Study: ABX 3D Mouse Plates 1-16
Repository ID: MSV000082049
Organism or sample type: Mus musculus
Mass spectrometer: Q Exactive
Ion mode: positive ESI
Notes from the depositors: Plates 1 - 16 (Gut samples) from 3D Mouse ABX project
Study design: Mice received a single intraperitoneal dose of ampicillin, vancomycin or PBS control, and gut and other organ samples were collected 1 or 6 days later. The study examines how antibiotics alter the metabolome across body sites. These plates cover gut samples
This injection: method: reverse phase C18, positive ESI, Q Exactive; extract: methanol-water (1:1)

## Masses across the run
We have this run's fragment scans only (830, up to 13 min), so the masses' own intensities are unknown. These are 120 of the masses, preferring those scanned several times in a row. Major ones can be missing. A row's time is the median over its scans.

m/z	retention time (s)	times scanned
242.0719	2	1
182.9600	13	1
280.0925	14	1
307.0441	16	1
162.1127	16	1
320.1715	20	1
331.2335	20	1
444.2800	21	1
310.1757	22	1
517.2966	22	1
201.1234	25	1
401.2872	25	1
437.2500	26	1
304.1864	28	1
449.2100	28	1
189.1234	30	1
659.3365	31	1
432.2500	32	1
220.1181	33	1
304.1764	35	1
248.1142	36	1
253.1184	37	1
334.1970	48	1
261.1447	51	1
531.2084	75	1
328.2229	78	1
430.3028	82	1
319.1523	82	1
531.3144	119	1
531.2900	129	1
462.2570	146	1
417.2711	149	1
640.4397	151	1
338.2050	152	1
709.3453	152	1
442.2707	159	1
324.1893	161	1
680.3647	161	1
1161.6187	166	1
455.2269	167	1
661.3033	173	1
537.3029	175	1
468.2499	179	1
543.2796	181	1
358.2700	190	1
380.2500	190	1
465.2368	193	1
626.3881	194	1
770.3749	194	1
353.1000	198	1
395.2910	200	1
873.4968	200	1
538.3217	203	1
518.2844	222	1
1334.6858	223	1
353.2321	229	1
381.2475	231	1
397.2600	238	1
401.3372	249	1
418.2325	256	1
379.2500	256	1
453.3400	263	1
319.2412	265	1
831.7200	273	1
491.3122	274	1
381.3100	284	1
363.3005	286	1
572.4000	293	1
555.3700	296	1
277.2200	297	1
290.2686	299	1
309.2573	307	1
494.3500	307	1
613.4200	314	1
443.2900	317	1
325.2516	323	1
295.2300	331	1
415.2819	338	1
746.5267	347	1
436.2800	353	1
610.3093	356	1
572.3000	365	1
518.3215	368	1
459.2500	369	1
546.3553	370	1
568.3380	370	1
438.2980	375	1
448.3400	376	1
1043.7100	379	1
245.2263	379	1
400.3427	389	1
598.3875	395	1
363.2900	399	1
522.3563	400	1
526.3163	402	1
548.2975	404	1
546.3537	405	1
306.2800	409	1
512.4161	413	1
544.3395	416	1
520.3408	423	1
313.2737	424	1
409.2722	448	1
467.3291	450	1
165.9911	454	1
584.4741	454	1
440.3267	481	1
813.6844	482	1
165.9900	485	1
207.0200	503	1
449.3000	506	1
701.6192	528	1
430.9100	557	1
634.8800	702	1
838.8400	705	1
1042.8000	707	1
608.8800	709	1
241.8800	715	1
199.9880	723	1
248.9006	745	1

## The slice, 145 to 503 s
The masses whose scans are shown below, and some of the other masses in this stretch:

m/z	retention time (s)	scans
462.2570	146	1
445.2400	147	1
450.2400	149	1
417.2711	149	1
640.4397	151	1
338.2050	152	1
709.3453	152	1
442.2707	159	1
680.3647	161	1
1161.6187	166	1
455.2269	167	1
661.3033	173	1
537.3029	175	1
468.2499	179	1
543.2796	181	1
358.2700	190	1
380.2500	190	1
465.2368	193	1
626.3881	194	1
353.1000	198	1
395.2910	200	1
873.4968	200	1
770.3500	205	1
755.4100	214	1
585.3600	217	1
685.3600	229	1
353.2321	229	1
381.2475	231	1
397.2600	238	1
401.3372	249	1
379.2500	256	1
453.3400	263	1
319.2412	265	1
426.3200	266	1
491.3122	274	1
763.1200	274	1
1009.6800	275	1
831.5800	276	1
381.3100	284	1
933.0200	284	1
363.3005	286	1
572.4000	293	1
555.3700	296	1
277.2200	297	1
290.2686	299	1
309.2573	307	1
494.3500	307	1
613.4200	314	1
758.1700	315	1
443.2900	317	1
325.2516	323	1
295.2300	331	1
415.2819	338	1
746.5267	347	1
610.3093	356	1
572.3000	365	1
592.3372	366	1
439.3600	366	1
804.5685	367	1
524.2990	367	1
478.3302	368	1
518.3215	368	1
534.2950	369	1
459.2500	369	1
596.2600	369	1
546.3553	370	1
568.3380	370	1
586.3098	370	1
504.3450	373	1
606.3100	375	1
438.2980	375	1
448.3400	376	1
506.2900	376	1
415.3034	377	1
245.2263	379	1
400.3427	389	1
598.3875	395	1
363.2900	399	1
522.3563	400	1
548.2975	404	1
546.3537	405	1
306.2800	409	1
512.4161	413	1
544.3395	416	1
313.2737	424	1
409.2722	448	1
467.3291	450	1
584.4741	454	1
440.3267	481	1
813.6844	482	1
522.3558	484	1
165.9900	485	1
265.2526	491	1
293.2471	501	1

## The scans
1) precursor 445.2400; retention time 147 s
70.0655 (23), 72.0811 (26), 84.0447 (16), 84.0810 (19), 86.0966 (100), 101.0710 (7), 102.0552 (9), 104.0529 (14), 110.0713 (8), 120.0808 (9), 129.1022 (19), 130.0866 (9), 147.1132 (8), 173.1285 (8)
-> By mass alone: 147.1132 C6H15N2O2+, 130.0866 C6H12NO2+, 129.1022 C6H13N2O+, 120.0808 C8H10N+, 110.0713 C5H8N3+, 102.0552 C4H8NO2+, 101.0710 C4H9N2O+, 86.0966 C5H12N+, 84.0810 C5H10N+, 84.0447 C4H6NO+, 72.0811 C4H10N+, 70.0655 C4H8N+.

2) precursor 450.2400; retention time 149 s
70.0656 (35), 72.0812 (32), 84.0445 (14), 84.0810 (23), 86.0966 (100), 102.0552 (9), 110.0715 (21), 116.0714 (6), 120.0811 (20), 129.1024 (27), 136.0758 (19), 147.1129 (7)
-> By mass alone: 147.1129 C6H15N2O2+, 136.0758 C8H10NO+, 129.1024 C6H13N2O+, 120.0811 C8H10N+, 116.0714 C5H10NO2+, 110.0715 C5H8N3+, 102.0552 C4H8NO2+, 86.0966 C5H12N+, 84.0810 C5H10N+, 84.0445 C4H6NO+, 72.0812 C4H10N+, 70.0656 C4H8N+.

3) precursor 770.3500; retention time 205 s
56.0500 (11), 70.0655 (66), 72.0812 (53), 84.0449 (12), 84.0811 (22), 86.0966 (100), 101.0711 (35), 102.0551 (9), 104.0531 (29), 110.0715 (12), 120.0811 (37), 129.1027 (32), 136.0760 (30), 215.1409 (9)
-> By mass alone: 136.0760 C8H10NO+, 129.1027 C6H13N2O+, 120.0811 C8H10N+, 110.0715 C5H8N3+, 102.0551 C4H8NO2+, 101.0711 C4H9N2O+, 86.0966 C5H12N+, 84.0811 C5H10N+, 84.0449 C4H6NO+, 72.0812 C4H10N+, 70.0655 C4H8N+, 56.0500 C3H6N+.

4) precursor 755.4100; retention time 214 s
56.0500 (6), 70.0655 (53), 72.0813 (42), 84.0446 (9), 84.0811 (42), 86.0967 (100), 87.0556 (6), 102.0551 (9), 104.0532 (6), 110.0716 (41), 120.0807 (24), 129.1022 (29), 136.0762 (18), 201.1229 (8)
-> By mass alone: 136.0762 C8H10NO+, 129.1022 C6H13N2O+, 120.0807 C8H10N+, 110.0716 C5H8N3+, 102.0551 C4H8NO2+, 87.0556 C3H7N2O+, 86.0967 C5H12N+, 84.0811 C5H10N+, 84.0446 C4H6NO+, 72.0813 C4H10N+, 70.0655 C4H8N+, 56.0500 C3H6N+.

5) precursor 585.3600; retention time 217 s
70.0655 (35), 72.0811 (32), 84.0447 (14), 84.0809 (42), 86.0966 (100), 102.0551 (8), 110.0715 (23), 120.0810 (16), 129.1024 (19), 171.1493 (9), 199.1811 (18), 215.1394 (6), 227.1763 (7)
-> By mass alone: 171.1493 C9H19N2O+, 129.1024 C6H13N2O+, 120.0810 C8H10N+, 110.0715 C5H8N3+, 102.0551 C4H8NO2+, 86.0966 C5H12N+, 84.0809 C5H10N+, 84.0447 C4H6NO+, 72.0811 C4H10N+, 70.0655 C4H8N+. Formula candidates: C26H53N2O12+ 0.20; C27H49N6O8+ 0.16.

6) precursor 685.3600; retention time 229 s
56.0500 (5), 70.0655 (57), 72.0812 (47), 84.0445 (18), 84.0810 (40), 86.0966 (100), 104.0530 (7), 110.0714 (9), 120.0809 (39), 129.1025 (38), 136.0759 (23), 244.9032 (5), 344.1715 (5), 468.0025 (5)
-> By mass alone: 136.0759 C8H10NO+, 129.1025 C6H13N2O+, 120.0809 C8H10N+, 110.0714 C5H8N3+, 86.0966 C5H12N+, 84.0810 C5H10N+, 84.0445 C4H6NO+, 72.0812 C4H10N+, 70.0655 C4H8N+, 56.0500 C3H6N+.

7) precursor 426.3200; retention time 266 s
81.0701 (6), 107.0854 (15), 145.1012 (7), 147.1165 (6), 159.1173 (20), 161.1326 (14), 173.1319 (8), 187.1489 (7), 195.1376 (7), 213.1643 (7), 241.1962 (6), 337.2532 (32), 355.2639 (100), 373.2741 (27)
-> Likely Muricholic acid, CC(CCC(=O)O)C1CCC2C3C(O)C(O)C4CC(O)CCC4(C)C3CCC12C (C24H40O5, [M+NH4]+). Class: Steroids and steroid derivatives.
Fragment ions:
  m/z 373.2741 C24H37O3+ (loss of 2 H2O + NH3)
  m/z 355.2639 C24H35O2+
  m/z 337.2532 C24H33O+
  m/z 213.1643 C16H21+
  m/z 195.1376 C12H19O2+
  m/z 187.1489 C14H19+
  m/z 173.1319 C13H17+
  m/z 161.1326 C12H17+
  m/z 159.1173 C12H15+
  m/z 147.1165 C11H15+
  m/z 145.1012 C11H13+
  m/z 107.0854 C8H11+
  m/z 81.0701 C6H9+
Chance of each structure for C24H40O5 [M+NH4]+:
  0.72 Muricholic acid, CC(CCC(=O)O)C1CCC2C3C(O)C(O)C4CC(O)CCC4(C)C3CCC12C
  0.05 CC(CCC(=O)O)C1CCC2C3C(O)CC4CC(O)CCC4(C)C3C(O)CC12C
  0.23 none of these

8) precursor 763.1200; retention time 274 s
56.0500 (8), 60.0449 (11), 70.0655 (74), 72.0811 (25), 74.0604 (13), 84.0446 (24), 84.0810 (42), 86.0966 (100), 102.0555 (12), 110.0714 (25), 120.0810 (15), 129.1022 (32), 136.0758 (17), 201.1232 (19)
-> By mass alone: 136.0758 C8H10NO+, 129.1022 C6H13N2O+, 120.0810 C8H10N+, 110.0714 C5H8N3+, 102.0555 C4H8NO2+, 86.0966 C5H12N+, 84.0810 C5H10N+, 84.0446 C4H6NO+, 74.0604 C3H8NO+, 72.0811 C4H10N+, 70.0655 C4H8N+, 60.0449 C2H6NO+, 56.0500 C3H6N+.

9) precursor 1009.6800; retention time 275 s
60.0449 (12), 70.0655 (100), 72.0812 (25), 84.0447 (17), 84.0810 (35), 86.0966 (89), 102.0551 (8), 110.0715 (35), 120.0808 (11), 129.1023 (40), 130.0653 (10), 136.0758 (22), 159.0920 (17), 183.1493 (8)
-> By mass alone: 159.0920 C10H11N2+, 136.0758 C8H10NO+, 130.0653 C9H8N+, 129.1023 C6H13N2O+, 120.0808 C8H10N+, 110.0715 C5H8N3+, 102.0551 C4H8NO2+, 86.0966 C5H12N+, 84.0810 C5H10N+, 84.0447 C4H6NO+, 72.0812 C4H10N+, 70.0655 C4H8N+, 60.0449 C2H6NO+.

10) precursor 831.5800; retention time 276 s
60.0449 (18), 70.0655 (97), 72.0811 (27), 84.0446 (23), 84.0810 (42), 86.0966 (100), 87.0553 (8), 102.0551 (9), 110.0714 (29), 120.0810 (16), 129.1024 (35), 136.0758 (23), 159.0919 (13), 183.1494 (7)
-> By mass alone: 159.0919 C10H11N2+, 136.0758 C8H10NO+, 129.1024 C6H13N2O+, 120.0810 C8H10N+, 110.0714 C5H8N3+, 102.0551 C4H8NO2+, 87.0553 C3H7N2O+, 86.0966 C5H12N+, 84.0810 C5H10N+, 84.0446 C4H6NO+, 72.0811 C4H10N+, 70.0655 C4H8N+, 60.0449 C2H6NO+.

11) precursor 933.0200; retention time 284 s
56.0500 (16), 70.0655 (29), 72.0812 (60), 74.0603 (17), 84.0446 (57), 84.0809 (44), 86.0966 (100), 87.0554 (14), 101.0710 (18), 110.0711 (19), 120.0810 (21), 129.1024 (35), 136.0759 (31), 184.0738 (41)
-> By mass alone: 136.0759 C8H10NO+, 129.1024 C6H13N2O+, 120.0810 C8H10N+, 110.0711 C5H8N3+, 101.0710 C4H9N2O+, 87.0554 C3H7N2O+, 86.0966 C5H12N+, 84.0809 C5H10N+, 84.0446 C4H6NO+, 74.0603 C3H8NO+, 72.0812 C4H10N+, 70.0655 C4H8N+, 56.0500 C3H6N+.

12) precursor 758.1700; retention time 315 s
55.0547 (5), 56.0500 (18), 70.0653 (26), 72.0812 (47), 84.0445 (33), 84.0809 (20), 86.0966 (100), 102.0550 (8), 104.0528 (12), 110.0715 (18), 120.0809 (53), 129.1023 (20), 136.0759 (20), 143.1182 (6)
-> By mass alone: 143.1182 C7H15N2O+, 136.0759 C8H10NO+, 129.1023 C6H13N2O+, 120.0809 C8H10N+, 110.0715 C5H8N3+, 102.0550 C4H8NO2+, 86.0966 C5H12N+, 84.0809 C5H10N+, 84.0445 C4H6NO+, 72.0812 C4H10N+, 70.0653 C4H8N+, 56.0500 C3H6N+, 55.0547 C4H7+.

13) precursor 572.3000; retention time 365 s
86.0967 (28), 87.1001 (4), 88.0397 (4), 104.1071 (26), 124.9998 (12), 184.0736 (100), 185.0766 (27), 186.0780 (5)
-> Tentatively the lipid LPS 22:5 (C28H46NO9P, [M+H]+). This scan alone may not settle the call.
Fragment ions:
  m/z 184.0736 C5H15NO4P+
  m/z 124.9998 C2H6O4P+
  m/z 104.1071 C5H14NO+
  m/z 88.0397 C3H6NO2+
  m/z 86.0967 C5H12N+

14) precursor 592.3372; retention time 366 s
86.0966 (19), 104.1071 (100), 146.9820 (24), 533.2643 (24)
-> Tentatively the lipid LPC 22:5 (C30H52NO7P, [M+Na]+).
Fragment ions:
  m/z 533.2643 C27H43NaO7P+ (loss of C3H9N)
  m/z 146.9820 C2H5NaO4P+
  m/z 104.1071 C5H14NO+
  m/z 86.0966 C5H12N+

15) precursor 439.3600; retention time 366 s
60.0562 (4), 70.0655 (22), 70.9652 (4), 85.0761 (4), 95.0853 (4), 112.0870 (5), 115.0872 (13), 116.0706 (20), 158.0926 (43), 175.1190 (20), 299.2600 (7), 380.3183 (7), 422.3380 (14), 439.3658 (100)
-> By mass alone: 158.0926 C6H12N3O2+, 116.0706 C5H10NO2+, 115.0872 C5H11N2O+, 112.0870 C5H10N3+, 95.0853 C7H11+, 85.0761 C4H9N2+, 70.0655 C4H8N+.

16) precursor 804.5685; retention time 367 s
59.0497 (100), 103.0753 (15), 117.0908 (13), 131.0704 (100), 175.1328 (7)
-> Best ion formula, uncertain: C39H82NO15+.
Fragment ions:
  m/z 175.1328 C9H19O3+
  m/z 131.0704 C6H11O3+
  m/z 117.0908 C6H13O2+
  m/z 103.0753 C5H11O2+
  m/z 59.0497 C3H7O+
Chance of each structure for C39H78O15 [M+NH4]+:
  0.11 CC(O)COC(C)COC(C)COC(C)COC(C)COC(C)COC(C)COC(C)COC(C)COC(C)COC(C)COC(C)COC(C)C(=O)O (in silico)
  0.06 CC(O)COC(C)COC(C)COC(C)COC(C)COC(C)COC(C)COC(C)COC(C)COC(C)COC(C)COC(C)COCCC(=O)O
  0.83 none of these

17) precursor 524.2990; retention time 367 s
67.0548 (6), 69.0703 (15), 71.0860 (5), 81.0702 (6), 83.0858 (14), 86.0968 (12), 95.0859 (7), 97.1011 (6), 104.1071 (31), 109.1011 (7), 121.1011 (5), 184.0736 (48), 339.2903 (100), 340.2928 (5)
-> Likely formula C24H46NO9P ([M+H]+, ion C24H47NO9P+). Class: Glycerophospholipids. This scan alone may not settle the call.
Fragment ions:
  m/z 339.2903 C21H39O3+ (loss of C3H8NO6P)
  m/z 184.0736 C5H15NO4P+
  m/z 121.1011 C9H13+
  m/z 109.1011 C8H13+
  m/z 104.1071 C5H14NO+
  m/z 97.1011 C7H13+
  m/z 95.0859 C7H11+
  m/z 86.0968 C5H12N+
  m/z 83.0858 C6H11+
  m/z 81.0702 C6H9+
  m/z 71.0860 C5H11+
  m/z 69.0703 C5H9+
  m/z 67.0548 C5H7+

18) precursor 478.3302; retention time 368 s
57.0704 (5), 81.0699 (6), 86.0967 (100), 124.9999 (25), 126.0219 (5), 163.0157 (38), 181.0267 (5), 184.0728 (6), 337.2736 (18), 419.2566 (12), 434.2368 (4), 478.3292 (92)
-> Probably LPC 16:0, C24H50NO7P, as [M+H-H2O]+.
Fragment ions:
  m/z 478.3292 C24H49NO6P+ precursor
  m/z 419.2566 C21H40O6P+ (loss of C3H9N)
  m/z 337.2736 C21H37O3+
  m/z 184.0728 C5H15NO4P+
  m/z 181.0267 C5H10O5P+
  m/z 163.0157 C5H8O4P+
  m/z 124.9999 C2H6O4P+
  m/z 86.0967 C5H12N+
  m/z 81.0699 C6H9+
  m/z 57.0704 C4H9+

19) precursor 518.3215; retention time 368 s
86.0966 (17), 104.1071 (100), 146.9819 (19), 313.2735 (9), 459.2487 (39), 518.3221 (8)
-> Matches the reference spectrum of LPC 16:0: C24H50NO7P, ion [M+Na]+. Belongs to lysophosphatidylcholine.
Fragment ions:
  m/z 518.3221 C24H50NNaO7P+ precursor
  m/z 459.2487 C21H41NaO7P+ (loss of C3H9N)
  m/z 313.2735 C19H37O3+
  m/z 146.9819 C2H5NaO4P+
  m/z 104.1071 C5H14NO+
  m/z 86.0966 C5H12N+

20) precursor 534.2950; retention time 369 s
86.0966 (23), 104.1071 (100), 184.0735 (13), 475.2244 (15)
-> Comes out with scan 19, and together they fit one molecule, C24H50NO7P, as [M+Na]+ there and [M+K]+ here. Probably LPC 16:0, C24H50NO7P, as [M+K]+.
Fragment ions:
  m/z 475.2244 C21H41KO7P+ (loss of C3H9N)
  m/z 104.1071 C5H14NO+
  m/z 86.0966 C5H12N+

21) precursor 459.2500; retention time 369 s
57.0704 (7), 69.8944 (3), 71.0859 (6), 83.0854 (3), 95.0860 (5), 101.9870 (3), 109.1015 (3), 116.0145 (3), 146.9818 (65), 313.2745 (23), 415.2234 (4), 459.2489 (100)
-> Best ion formula, uncertain: C21H41NaO7P+. Class: Glycerophospholipids.
Fragment ions:
  m/z 459.2489 C21H41NaO7P+ precursor
  m/z 313.2745 C19H37O3+ (loss of C2H4NaO4P)
  m/z 146.9818 C2H5NaO4P+
  m/z 109.1015 C8H13+
  m/z 95.0860 C7H11+
  m/z 83.0854 C6H11+
  m/z 71.0859 C5H11+
  m/z 57.0704 C4H9+
Chance of each structure for C21H41O7P [M+Na]+:
  0.12 CCCCCCCCCCCCCCCC(=O)OCC(O)COP1(=O)OCCO1 (in silico)
  0.88 none of these

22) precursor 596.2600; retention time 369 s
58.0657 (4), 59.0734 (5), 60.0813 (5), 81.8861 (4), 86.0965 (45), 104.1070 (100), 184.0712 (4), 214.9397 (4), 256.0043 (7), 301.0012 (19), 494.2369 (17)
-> By mass alone: 104.1070 C5H14NO+, 86.0965 C5H12N+, 60.0813 C3H10N+.

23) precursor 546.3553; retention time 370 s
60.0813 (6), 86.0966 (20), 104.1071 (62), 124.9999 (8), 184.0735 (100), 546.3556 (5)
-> Lipid: LPC 20:3 (C28H52NO7P, [M+H]+).
Fragment ions:
  m/z 546.3556 C28H53NO7P+ precursor
  m/z 184.0735 C5H15NO4P+
  m/z 124.9999 C2H6O4P+
  m/z 104.1071 C5H14NO+
  m/z 86.0966 C5H12N+
  m/z 60.0813 C3H10N+

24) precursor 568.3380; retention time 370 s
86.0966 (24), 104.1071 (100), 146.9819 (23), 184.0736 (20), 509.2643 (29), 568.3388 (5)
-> Comes out with scan 23, and the two masses fit one molecule, C28H52NO7P, as [M+H]+ there and [M+Na]+ here. So this ion is probably C28H52NNaO7P+.
Fragment ions:
  m/z 568.3388 C28H52NNaO7P+ precursor
  m/z 509.2643 C25H43NaO7P+ (loss of C3H9N)
  m/z 146.9819 C2H5NaO4P+
  m/z 104.1071 C5H14NO+
  m/z 86.0966 C5H12N+

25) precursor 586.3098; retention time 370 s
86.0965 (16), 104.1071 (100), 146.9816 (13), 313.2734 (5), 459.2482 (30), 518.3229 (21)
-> By mass alone: 104.1071 C5H14NO+, 86.0965 C5H12N+.

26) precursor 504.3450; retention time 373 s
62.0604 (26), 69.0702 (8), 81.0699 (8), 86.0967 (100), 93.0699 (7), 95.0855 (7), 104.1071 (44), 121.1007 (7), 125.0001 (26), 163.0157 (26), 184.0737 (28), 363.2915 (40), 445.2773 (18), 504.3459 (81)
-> Best ion formula, uncertain: C26H51NO6P+. Class: Glycerophospholipids.
Fragment ions:
  m/z 504.3459 C26H51NO6P+ precursor
  m/z 363.2915 C23H39O3+
  m/z 184.0737 C5H15NO4P+
  m/z 163.0157 C5H8O4P+
  m/z 125.0001 C2H6O4P+
  m/z 121.1007 C9H13+
  m/z 104.1071 C5H14NO+
  m/z 95.0855 C7H11+
  m/z 93.0699 C7H9+
  m/z 86.0967 C5H12N+
  m/z 81.0699 C6H9+
  m/z 69.0702 C5H9+
  m/z 62.0604 C2H8NO+

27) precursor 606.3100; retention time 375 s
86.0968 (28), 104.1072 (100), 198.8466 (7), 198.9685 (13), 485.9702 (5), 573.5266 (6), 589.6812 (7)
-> By mass alone: 104.1072 C5H14NO+, 86.0968 C5H12N+.

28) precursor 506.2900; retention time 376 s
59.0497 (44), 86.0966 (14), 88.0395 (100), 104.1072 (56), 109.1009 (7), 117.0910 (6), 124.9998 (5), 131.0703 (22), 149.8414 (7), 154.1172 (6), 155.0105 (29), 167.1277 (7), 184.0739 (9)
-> Tentatively the lipid LPS O-18:3 (C24H44NO8P, [M+H]+).
Fragment ions:
  m/z 184.0739 C5H15NO4P+
  m/z 155.0105 C3H8O5P+
  m/z 131.0703 C6H11O3+
  m/z 124.9998 C2H6O4P+
  m/z 117.0910 C6H13O2+
  m/z 109.1009 C8H13+
  m/z 104.1072 C5H14NO+
  m/z 88.0395 C3H6NO2+
  m/z 86.0966 C5H12N+
  m/z 59.0497 C3H7O+

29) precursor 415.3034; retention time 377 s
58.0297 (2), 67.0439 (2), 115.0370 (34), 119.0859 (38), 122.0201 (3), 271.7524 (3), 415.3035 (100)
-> By mass alone: 119.0859 C9H11+.

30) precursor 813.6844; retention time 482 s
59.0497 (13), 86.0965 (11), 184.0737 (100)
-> Lipid: SM 42:2;O2 (C47H93N2O6P, [M+H]+).
Fragment ions:
  m/z 184.0737 C5H15NO4P+
  m/z 86.0965 C5H12N+
  m/z 59.0497 C3H7O+

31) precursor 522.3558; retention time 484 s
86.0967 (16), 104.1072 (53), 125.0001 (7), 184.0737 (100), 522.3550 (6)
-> Fragments are those of a lysophosphatidylcholine. Mass fits LPC 18:1, C26H52NO7P, as [M+H]+.
Fragment ions:
  m/z 522.3550 C26H53NO7P+ precursor
  m/z 184.0737 C5H15NO4P+
  m/z 125.0001 C2H6O4P+
  m/z 104.1072 C5H14NO+
  m/z 86.0967 C5H12N+

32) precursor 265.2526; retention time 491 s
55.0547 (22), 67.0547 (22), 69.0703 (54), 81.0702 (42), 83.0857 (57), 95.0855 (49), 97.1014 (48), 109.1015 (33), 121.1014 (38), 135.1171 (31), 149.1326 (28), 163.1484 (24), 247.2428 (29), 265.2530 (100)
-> [M+H-H2O]+ of FA 18:1, C18H34O2; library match, given at the level the spectrum supports. Belongs to fatty acid.
Fragment ions:
  m/z 265.2530 C18H33O+ precursor
  m/z 247.2428 C18H31+ (loss of H2O)
  m/z 163.1484 C12H19+ (loss of C6H14O)
  m/z 149.1326 C11H17+ (loss of C7H16O)
  m/z 135.1171 C10H15+ (loss of C8H18O)
  m/z 121.1014 C9H13+ (loss of C9H20O)
  m/z 109.1015 C8H13+ (loss of C10H20O)
  m/z 97.1014 C7H13+ (loss of C11H20O)
  m/z 95.0855 C7H11+ (loss of C11H22O)
  m/z 83.0857 C6H11+ (loss of C12H22O)
  m/z 81.0702 C6H9+ (loss of C12H24O)
  m/z 69.0703 C5H9+ (loss of C13H24O)
  m/z 67.0547 C5H7+ (loss of C13H26O)
  m/z 55.0547 C4H7+

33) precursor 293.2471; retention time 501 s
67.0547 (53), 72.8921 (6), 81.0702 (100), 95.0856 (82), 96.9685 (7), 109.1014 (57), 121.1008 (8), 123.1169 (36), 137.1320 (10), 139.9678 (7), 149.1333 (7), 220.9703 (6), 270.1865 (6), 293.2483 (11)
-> Ion formula C19H33O2+; adduct and structure open. Class: Fatty Acyls.
Fragment ions:
  m/z 293.2483 C19H33O2+ precursor
  m/z 149.1333 C11H17+ (loss of C8H16O2)
  m/z 137.1320 C10H17+ (loss of C9H16O2)
  m/z 123.1169 C9H15+ (loss of C10H18O2)
  m/z 121.1008 C9H13+ (loss of C10H20O2)
  m/z 109.1014 C8H13+ (loss of C11H20O2)
  m/z 95.0856 C7H11+ (loss of C12H22O2)
  m/z 81.0702 C6H9+
  m/z 67.0547 C5H7+

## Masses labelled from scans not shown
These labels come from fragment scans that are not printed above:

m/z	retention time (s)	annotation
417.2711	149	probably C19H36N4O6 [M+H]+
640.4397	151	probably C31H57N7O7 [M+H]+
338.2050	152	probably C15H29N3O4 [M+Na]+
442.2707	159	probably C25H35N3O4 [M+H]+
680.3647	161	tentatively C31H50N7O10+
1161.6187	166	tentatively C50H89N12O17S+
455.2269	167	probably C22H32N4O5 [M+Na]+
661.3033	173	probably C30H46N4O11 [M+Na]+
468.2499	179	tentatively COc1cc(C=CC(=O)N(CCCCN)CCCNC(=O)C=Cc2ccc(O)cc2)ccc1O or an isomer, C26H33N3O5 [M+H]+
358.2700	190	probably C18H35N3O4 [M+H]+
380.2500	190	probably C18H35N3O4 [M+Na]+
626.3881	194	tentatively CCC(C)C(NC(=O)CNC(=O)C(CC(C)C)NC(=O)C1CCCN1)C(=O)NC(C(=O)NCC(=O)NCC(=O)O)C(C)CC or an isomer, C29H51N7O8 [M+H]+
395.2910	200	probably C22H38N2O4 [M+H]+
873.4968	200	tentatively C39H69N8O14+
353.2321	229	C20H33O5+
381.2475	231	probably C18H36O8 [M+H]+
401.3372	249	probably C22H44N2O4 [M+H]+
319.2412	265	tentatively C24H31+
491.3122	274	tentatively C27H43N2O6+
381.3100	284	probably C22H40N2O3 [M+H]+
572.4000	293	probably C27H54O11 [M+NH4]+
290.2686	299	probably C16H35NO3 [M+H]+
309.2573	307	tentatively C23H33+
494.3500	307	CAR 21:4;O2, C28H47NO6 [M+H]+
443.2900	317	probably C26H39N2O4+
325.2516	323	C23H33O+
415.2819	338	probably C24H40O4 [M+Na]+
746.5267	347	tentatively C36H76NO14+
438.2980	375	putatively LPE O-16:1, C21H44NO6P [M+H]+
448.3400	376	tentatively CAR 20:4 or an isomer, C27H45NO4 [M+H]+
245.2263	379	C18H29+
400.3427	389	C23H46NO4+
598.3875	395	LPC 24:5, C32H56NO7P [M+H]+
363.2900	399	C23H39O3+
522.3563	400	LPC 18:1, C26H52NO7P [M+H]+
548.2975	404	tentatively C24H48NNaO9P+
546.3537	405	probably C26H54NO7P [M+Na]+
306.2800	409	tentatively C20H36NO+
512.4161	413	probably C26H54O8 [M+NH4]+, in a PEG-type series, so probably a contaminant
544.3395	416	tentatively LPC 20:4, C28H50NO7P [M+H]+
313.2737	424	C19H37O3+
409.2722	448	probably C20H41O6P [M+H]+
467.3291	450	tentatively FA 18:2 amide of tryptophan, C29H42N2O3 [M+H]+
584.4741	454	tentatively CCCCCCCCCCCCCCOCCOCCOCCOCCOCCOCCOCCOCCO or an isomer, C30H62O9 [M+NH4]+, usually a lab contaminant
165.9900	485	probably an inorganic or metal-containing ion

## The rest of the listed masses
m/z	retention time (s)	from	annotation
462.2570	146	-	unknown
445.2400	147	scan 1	unknown
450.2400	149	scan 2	unknown
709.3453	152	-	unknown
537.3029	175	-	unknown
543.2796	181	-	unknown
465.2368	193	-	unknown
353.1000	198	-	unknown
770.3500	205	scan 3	unknown
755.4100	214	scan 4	unknown
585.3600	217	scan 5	unknown
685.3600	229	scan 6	unknown
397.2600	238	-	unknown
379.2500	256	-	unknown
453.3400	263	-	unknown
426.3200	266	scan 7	likely Muricholic acid, C24H40O5 [M+NH4]+
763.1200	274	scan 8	unknown
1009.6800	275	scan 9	unknown
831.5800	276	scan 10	unknown
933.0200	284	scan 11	unknown
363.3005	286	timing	probably [M+H-H2O]+ of the molecule that gives 381.3100 (C22H40N2O3)
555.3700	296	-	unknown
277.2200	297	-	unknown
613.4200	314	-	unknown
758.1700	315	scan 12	unknown
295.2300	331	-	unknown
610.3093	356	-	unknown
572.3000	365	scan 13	tentatively LPS 22:5, C28H46NO9P [M+H]+
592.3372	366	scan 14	tentatively LPC 22:5, C30H52NO7P [M+Na]+
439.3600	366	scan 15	unknown
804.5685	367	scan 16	tentatively C39H82NO15+
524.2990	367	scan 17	probably C24H46NO9P [M+H]+
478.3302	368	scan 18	likely LPC 16:0, C24H50NO7P [M+H-H2O]+
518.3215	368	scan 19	putatively LPC 16:0, C24H50NO7P [M+Na]+
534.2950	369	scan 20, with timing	probably [M+K]+ of the molecule that gives 518.3215 (putatively LPC 16:0)
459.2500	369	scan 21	tentatively C21H41NaO7P+
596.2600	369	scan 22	unknown
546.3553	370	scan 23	LPC 20:3, C28H52NO7P [M+H]+
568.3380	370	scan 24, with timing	probably [M+Na]+ of the molecule that gives 546.3553 (LPC 20:3)
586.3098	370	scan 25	unknown
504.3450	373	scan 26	tentatively C26H51NO6P+
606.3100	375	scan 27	unknown
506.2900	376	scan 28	tentatively LPS O-18:3, C24H44NO8P [M+H]+
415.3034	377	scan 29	unknown
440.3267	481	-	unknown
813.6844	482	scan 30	SM 42:2;O2, C47H93N2O6P [M+H]+
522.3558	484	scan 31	LPC 18:1, C26H52NO7P [M+H]+
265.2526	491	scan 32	putatively FA 18:1, C18H34O2 [M+H-H2O]+
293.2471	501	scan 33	C19H33O2+

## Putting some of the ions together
- At 284 s, 2 masses probably come from one molecule, C22H40N2O3: 381.3100 [M+H]+ and 363.3005 [M+H-H2O]+.
- At 368 s, 2 masses probably come from one molecule, putatively LPC 16:0 (C24H50NO7P): 518.3215 [M+Na]+ and 534.2950 [M+K]+.
- At 370 s, 2 masses probably come from one molecule, LPC 20:3 (C28H52NO7P): 546.3553 [M+H]+ and 568.3380 [M+Na]+.